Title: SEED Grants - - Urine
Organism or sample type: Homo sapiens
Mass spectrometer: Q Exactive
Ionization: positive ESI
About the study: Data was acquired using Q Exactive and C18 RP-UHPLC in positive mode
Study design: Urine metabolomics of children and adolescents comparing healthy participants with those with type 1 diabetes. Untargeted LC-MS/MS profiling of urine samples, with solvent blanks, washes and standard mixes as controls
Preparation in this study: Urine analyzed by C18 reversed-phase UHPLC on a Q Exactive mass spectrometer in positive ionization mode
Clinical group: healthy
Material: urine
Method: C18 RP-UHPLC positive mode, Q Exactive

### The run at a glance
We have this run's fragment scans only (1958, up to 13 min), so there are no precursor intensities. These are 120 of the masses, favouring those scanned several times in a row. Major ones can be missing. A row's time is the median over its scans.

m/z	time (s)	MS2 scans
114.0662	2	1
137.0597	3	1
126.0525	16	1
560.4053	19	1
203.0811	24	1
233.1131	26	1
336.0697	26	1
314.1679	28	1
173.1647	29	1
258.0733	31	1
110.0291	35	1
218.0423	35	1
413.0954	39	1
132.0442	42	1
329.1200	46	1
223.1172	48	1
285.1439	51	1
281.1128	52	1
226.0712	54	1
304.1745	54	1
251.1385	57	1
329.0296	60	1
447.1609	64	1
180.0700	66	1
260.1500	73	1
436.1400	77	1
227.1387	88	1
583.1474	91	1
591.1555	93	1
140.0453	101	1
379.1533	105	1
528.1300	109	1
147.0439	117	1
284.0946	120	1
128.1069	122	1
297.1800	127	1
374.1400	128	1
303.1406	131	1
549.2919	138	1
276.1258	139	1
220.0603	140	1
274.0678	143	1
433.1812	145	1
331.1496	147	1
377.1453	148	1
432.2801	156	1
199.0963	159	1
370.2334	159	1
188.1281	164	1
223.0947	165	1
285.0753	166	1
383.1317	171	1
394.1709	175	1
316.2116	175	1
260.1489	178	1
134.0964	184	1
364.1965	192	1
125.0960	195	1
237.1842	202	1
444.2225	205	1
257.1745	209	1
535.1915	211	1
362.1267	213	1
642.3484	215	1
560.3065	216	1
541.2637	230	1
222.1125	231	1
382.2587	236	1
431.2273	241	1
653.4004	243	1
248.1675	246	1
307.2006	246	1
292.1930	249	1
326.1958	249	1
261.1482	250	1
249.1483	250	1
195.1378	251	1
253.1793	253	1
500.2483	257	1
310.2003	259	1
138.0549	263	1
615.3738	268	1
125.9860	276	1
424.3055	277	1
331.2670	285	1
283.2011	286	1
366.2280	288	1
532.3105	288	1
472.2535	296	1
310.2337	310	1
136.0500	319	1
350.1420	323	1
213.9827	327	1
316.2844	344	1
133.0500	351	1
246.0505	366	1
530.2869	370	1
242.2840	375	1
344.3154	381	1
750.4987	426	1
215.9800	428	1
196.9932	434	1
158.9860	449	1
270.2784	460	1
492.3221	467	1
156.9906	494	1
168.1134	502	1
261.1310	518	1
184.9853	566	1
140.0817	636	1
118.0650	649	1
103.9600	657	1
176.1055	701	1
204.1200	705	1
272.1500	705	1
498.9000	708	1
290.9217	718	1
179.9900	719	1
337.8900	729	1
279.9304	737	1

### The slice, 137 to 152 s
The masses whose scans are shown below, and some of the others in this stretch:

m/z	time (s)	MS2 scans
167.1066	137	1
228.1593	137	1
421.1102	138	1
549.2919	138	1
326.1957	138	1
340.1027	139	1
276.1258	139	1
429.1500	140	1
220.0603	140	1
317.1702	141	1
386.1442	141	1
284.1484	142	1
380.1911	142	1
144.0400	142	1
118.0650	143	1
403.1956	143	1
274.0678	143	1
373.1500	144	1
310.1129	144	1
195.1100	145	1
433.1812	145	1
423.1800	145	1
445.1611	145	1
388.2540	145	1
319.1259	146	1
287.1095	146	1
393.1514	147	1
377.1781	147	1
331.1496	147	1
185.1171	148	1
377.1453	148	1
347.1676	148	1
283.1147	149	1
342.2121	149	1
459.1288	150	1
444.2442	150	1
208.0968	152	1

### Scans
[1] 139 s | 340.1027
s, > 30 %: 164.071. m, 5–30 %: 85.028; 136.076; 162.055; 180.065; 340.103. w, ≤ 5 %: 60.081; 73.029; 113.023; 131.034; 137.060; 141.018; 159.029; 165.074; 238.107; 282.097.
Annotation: Ion formula C15H18NO8+; adduct and structure open. Class: Organooxygen compounds.
Assigned peaks:
- 60.081 C3H10N+
- 85.028 C4H5O2+
- 113.023 C5H5O3+
- 131.034 C5H7O4+
- 136.076 C8H10NO+
- 141.018 C6H5O4+
- 162.055 C9H8NO2+
- 164.071 C9H10NO2+
- 180.065 C9H10NO3+
- 282.097 C13H16NO6+ loss of C2H2O2
- 340.103 precursor

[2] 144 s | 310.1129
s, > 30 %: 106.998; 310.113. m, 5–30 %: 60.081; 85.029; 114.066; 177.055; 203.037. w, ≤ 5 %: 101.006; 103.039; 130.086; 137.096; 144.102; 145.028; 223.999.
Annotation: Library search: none. Candidate ion formulas, none certain: C12H24NO4S2+, score 0.10. Fragments with one fitting formula: 114.066 C4H8N3O+, 85.029 C4H5O2+, 60.081 C3H10N+.

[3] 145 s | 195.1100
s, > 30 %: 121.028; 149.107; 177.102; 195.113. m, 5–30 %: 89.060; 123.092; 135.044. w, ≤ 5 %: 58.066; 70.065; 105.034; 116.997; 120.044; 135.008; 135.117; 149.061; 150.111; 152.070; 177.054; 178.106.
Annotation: Likely formula C10H14N2O2 ([M+H]+, ion C10H15N2O2+).
Assigned peaks:
- 121.028 C7H5O2+ loss of C3H10N2
- 123.092 C7H11N2+ loss of C3H4O2
- 135.044 C8H7O2+ loss of C2H8N2
- 149.107 C9H13N2+ loss of CH2O2
- 177.102 C10H13N2O+ loss of H2O
- 195.113 precursor

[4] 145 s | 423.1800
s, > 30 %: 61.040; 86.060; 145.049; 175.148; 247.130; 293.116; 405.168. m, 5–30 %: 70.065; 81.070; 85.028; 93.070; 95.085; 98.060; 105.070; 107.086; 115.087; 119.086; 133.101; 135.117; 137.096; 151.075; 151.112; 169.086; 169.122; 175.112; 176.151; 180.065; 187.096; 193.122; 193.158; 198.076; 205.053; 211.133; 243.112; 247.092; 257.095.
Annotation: Tentatively CC(C)(CO)C(O)C(=O)NCCC(=O)NCCSC(=O)CC(O)CCC(=O)O (C17H30N2O8S, [M+H]+). A better scan would help confirm this.
Assigned peaks:
- 70.065 C4H8N+
- 81.070 C6H9+
- 85.028 C4H5O2+
- 86.060 C4H8NO+
- 93.070 C7H9+
- 95.085 C7H11+
- 98.060 C5H8NO+
- 105.070 C8H9+
- 107.086 C8H11+
- 115.087 C5H11N2O+
- 119.086 C9H11+
- 133.101 C10H13+
- 135.117 C10H15+
- 137.096 C9H13O+
- 145.049 C6H9O4+
- 151.075 C9H11O2+
- 151.112 C10H15O+
- 169.086 C9H13O3+
- 169.122 C10H17O2+
- 175.112 C12H15O+
- 175.148 C13H19+
- 180.065 C9H10NO3+
- 187.096 C9H15O4+
- 193.122 C12H17O2+
- 193.158 C13H21O+
- 198.076 C9H12NO4+
- 205.053 C8H13O4S+
- 211.133 C12H19O3+
- 243.112 C14H15N2O2+
- 247.092 C9H15N2O6+
- 257.095 C11H17N2O3S+
- 293.116 C11H21N2O5S+
- 405.168 C17H29N2O7S+ loss of H2O
Possible structures for C17H30N2O8S [M+H]+ (probability):
- CC(C)(CO)C(O)C(=O)NCCC(=O)NCCSC(=O)CC(O)CCC(=O)O: 54%
- not listed: 46%

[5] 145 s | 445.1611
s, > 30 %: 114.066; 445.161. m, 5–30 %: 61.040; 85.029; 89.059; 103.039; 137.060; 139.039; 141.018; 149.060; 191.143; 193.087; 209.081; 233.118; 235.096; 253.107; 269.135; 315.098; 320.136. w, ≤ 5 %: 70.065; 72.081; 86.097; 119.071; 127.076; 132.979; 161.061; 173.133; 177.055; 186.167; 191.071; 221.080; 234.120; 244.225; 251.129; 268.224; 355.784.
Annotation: Elutes with scan 4, and together they fit one molecule, C17H30N2O8S, as [M+H]+ there and [M+Na]+ here. That would make the ion C17H30N2NaO8S+.
Assigned peaks:
- 70.065 C4H8N+
- 72.081 C4H10N+
- 85.029 C4H5O2+
- 86.097 C5H12N+
- 89.059 C4H9O2+
- 103.039 C4H7O3+
- 119.071 C5H11O3+
- 127.076 C7H11O2+
- 137.060 C8H9O2+
- 139.039 C7H7O3+
- 141.018 C6H5O4+
- 149.060 C9H9O2+
- 173.133 C13H17+
- 177.055 C10H9O3+
- 191.071 C11H11O3+
- 191.143 C13H19O+
- 193.087 C11H13O3+
- 209.081 C11H13O4+
- 233.118 C14H17O3+
- 235.096 C13H15O4+
- 251.129 C14H19O4+
- 253.107 C13H17O5+
- 315.098 C11H20N2NaO5S+
- 445.161 precursor

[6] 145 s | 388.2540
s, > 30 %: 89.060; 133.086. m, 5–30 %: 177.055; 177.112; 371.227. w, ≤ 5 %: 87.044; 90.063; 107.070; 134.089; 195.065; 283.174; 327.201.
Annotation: Likely Octaethylene glycol, OCCOCCOCCOCCOCCOCCOCCOCCO (C16H34O9, [M+NH4]+).
Assigned peaks:
- 87.044 C4H7O2+
- 89.060 C4H9O2+ (piece *CCOCCO)
- 133.086 C6H13O3+ (piece *CCOCCOCCO)
- 177.055 C10H9O3+
- 177.112 C8H17O4+ (piece *CCOCCOCCOCCO)
- 371.227 C16H35O9+ loss of NH3
Possible structures for C16H34O9 [M+NH4]+ (probability):
- Octaethylene glycol, OCCOCCOCCOCCOCCOCCOCCOCCO: 90%
- not listed: 10%

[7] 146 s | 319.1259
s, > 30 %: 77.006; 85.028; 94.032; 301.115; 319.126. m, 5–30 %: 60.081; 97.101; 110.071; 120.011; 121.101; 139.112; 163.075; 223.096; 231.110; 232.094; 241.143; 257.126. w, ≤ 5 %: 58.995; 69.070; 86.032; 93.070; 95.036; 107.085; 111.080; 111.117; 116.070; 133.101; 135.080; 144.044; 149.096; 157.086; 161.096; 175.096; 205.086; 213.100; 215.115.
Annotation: Ion formula C14H20N2NaO5+; adduct and structure open. A better scan would help confirm this.

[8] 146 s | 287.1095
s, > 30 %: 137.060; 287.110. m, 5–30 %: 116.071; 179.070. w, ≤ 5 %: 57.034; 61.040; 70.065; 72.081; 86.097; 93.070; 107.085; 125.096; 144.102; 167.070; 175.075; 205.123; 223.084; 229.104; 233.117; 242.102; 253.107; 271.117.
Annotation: Best ion formula, uncertain: C11H20NaO7+. This ion alone may not settle the call.
Assigned peaks:
- 57.034 C3H5O+
- 107.085 C8H11+
- 125.096 C8H13O+
- 137.060 C8H9O2+
- 167.070 C9H11O3+
- 179.070 C10H11O3+
- 229.104 C9H18NaO5+ loss of C2H2O2
- 287.110 precursor

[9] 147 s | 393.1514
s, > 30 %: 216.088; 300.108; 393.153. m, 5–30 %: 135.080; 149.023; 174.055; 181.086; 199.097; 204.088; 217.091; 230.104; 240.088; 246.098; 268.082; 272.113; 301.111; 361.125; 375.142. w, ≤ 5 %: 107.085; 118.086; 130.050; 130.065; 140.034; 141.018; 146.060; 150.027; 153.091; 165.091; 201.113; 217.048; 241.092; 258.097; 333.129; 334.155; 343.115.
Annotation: Tentatively COC(=O)NC(C(=O)OC)C(O)Cc1c(C)nc2n(C)c3nc[nH]c3c(=O)n12 (C16H20N6O6, [M+H]+). A better scan would help confirm this.
Assigned peaks:
- 118.086 C5H12NO2+
- 135.080 C9H11O+
- 149.023 C8H5O3+
- 153.091 C9H13O2+
- 174.055 C10H8NO2+
- 181.086 C10H13O3+
- 204.088 C9H10N5O+
- 216.088 C10H10N5O+
- 230.104 C11H12N5O+
- 300.108 C14H14N5O3+ loss of C2H7NO3
- 333.129 C14H17N6O4+ loss of C2H4O2
- 361.125 C15H17N6O5+ loss of CH4O
- 375.142 C16H19N6O5+ loss of H2O
- 393.153 precursor
Possible structures for C16H20N6O6 [M+H]+ (probability):
- COC(=O)NC(C(=O)OC)C(O)Cc1c(C)nc2n(C)c3nc[nH]c3c(=O)n12: 60%
- not listed: 40%

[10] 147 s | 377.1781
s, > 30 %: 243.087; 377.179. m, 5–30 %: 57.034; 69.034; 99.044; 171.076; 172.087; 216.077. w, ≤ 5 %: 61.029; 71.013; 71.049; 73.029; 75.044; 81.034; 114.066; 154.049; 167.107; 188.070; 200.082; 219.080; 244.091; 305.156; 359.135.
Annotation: Ion formula C15H30NaO9+; adduct and structure open. This ion alone may not settle the call.

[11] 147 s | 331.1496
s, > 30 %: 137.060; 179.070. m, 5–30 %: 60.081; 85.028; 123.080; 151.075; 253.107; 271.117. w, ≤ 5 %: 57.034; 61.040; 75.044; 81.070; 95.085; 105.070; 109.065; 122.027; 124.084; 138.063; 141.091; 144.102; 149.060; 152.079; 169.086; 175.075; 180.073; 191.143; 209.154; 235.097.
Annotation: Best ion formula, uncertain: C14H23N2O7+.
Assigned peaks:
- 60.081 C3H10N+
- 85.028 C4H5O2+
- 95.085 C7H11+
- 123.080 C8H11O+
- 137.060 C8H9O2+
- 151.075 C9H11O2+
- 169.086 C9H13O3+
- 175.075 C11H11O2+
- 179.070 C10H11O3+
- 191.143 C13H19O+
- 253.107 C13H17O5+ loss of CH6N2O2
- 271.117 C13H19O6+ loss of CH4N2O

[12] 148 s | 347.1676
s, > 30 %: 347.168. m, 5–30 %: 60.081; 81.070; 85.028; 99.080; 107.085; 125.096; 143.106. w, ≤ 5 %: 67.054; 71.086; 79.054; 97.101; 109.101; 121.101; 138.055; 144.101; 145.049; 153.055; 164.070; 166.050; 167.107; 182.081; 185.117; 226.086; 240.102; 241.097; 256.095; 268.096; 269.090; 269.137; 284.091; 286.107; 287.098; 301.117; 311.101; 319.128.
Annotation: Likely formula C14H28O8 ([M+Na]+, ion C14H28NaO8+). This ion alone may not settle the call.
Assigned peaks:
- 67.054 C5H7+
- 71.086 C5H11+
- 79.054 C6H7+
- 81.070 C6H9+
- 85.028 C4H5O2+
- 97.101 C7H13+
- 99.080 C6H11O+
- 107.085 C8H11+
- 109.101 C8H13+
- 121.101 C9H13+
- 125.096 C8H13O+
- 143.106 C8H15O2+
- 145.049 C6H9O4+
- 153.055 C8H9O3+
- 167.107 C10H15O2+
- 185.117 C10H17O3+
- 269.137 C12H22NaO5+ loss of C2H6O3
- 347.168 precursor

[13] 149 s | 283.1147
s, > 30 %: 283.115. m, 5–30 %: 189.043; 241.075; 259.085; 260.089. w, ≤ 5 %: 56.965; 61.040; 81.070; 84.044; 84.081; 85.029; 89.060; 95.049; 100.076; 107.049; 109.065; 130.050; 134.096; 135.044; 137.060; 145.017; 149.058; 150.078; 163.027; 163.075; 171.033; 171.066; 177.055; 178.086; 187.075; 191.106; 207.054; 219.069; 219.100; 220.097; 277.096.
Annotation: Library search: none. No formula scored well. Fragments with one fitting formula: 130.050 C5H8NO3+, 89.060 C4H9O2+, 84.081 C5H10N+.

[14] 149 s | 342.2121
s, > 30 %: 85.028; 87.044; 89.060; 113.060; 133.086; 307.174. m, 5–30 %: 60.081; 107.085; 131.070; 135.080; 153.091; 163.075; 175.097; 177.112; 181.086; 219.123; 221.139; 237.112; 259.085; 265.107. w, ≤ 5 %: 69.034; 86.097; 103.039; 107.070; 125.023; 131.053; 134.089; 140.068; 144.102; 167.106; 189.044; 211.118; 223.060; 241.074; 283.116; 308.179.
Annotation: Elutes with scan 12, and together they fit one molecule, C14H28O8, as [M+Na]+ there and [M+NH4]+ here. That would make the ion C14H32NO8+.
Assigned peaks:
- 85.028 C4H5O2+
- 87.044 C4H7O2+
- 89.060 C4H9O2+
- 107.085 C8H11+
- 113.060 C6H9O2+
- 131.070 C6H11O3+
- 133.086 C6H13O3+
- 135.080 C9H11O+
- 153.091 C9H13O2+
- 163.075 C10H11O2+
- 175.097 C8H15O4+
- 177.112 C8H17O4+
- 181.086 C10H13O3+
- 221.139 C10H21O5+
- 307.174 C14H27O7+ loss of H2O + NH3

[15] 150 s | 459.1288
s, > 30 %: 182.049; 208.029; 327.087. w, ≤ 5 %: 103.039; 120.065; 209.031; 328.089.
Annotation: Likely CSc1nc(NC(=O)NC(C(=O)O)C(C)O)c2ncn(C3OC(CO)C(O)C3O)c2n1 (C16H22N6O8S, [M+H]+). Class: Purine nucleosides.
Assigned peaks:
- 182.049 C6H8N5S+
- 208.029 C7H6N5OS+
- 327.087 C11H15N6O4S+ (piece *n1cnc2c(NC(=O)NC(C(=O)O)C(C)O)nc(SC)nc21)
Possible structures for C16H22N6O8S [M+H]+ (probability):
- CSc1nc(NC(=O)NC(C(=O)O)C(C)O)c2ncn(C3OC(CO)C(O)C3O)c2n1: 74%
- not listed: 26%

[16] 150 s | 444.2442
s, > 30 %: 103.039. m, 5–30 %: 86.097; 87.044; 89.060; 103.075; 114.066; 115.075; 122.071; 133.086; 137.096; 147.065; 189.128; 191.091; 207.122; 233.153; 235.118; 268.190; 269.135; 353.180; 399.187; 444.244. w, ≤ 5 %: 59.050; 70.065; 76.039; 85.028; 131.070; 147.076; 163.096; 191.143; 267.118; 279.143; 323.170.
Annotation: Best ion formula, uncertain: C18H38NO11+.
Assigned peaks:
- 59.050 C3H7O+
- 87.044 C4H7O2+
- 89.060 C4H9O2+
- 103.039 C4H7O3+
- 103.075 C5H11O2+
- 115.075 C6H11O2+
- 133.086 C6H13O3+
- 137.096 C9H13O+
- 147.065 C6H11O4+
- 189.128 C13H17O+
- 191.091 C8H15O5+
- 207.122 C9H19O5+
- 233.153 C15H21O2+
- 235.118 C10H19O6+
- 268.190 C15H26NO3+
- 353.180 C15H29O9+ loss of C3H9NO2
- 399.187 C16H31O11+ loss of C2H7N
- 444.244 precursor
Possible structures for C18H34O11 [M+NH4]+ (probability):
- CCOC(=O)COCCOCCOCCOCCOCCOCCOCC(=O)O (in silico): 13%
- not listed: 87%

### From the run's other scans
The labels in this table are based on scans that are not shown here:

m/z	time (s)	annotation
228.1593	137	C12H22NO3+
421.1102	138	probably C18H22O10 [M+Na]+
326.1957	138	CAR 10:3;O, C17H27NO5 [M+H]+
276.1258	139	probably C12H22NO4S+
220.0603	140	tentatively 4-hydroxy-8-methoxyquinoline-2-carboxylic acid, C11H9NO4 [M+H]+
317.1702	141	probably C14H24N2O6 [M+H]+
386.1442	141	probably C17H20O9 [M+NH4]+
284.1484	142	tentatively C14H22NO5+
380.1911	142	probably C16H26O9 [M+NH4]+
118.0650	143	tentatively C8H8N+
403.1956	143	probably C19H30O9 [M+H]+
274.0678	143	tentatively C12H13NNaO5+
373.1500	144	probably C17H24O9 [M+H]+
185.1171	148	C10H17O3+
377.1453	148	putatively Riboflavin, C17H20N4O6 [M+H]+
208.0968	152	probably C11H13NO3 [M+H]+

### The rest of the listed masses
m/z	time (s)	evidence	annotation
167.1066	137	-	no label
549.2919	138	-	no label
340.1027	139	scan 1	C15H18NO8+
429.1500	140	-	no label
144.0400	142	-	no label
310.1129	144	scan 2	no label
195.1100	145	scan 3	probably C10H14N2O2 [M+H]+
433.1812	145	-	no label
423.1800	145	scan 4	tentatively CC(C)(CO)C(O)C(=O)NCCC(=O)NCCSC(=O)CC(O)CCC(=O)O, C17H30N2O8S [M+H]+
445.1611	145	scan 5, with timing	probably [M+Na]+ of the molecule that gives 423.1800 (C17H30N2O8S)
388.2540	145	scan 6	likely Octaethylene glycol, C16H34O9 [M+NH4]+, usually a lab contaminant
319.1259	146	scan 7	probably C14H20N2NaO5+
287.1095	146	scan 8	tentatively C11H20NaO7+
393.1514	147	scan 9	tentatively COC(=O)NC(C(=O)OC)C(O)Cc1c(C)nc2n(C)c3nc[nH]c3c(=O)n12, C16H20N6O6 [M+H]+
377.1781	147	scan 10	probably C15H30NaO9+
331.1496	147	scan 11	tentatively C14H23N2O7+
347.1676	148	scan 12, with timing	probably [M+Na]+ of the molecule that gives 342.2121 (C14H28O8)
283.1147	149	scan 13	no label
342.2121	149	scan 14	probably C14H28O8 [M+NH4]+
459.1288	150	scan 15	likely CSc1nc(NC(=O)NC(C(=O)O)C(C)O)c2ncn(C3OC(CO)C(O)C3O)c2n1, C16H22N6O8S [M+H]+
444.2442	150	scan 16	tentatively C18H38NO11+

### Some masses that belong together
- At 145 s, 2 masses probably come from one molecule, tentatively CC(C)(CO)C(O)C(=O)NCCC(=O)NCCSC(=O)CC(O)CCC(=O)O (C17H30N2O8S): 423.1800 [M+H]+ and 445.1611 [M+Na]+.
- At 149 s, 2 masses probably come from one molecule, C14H28O8: 342.2121 [M+NH4]+ and 347.1676 [M+Na]+.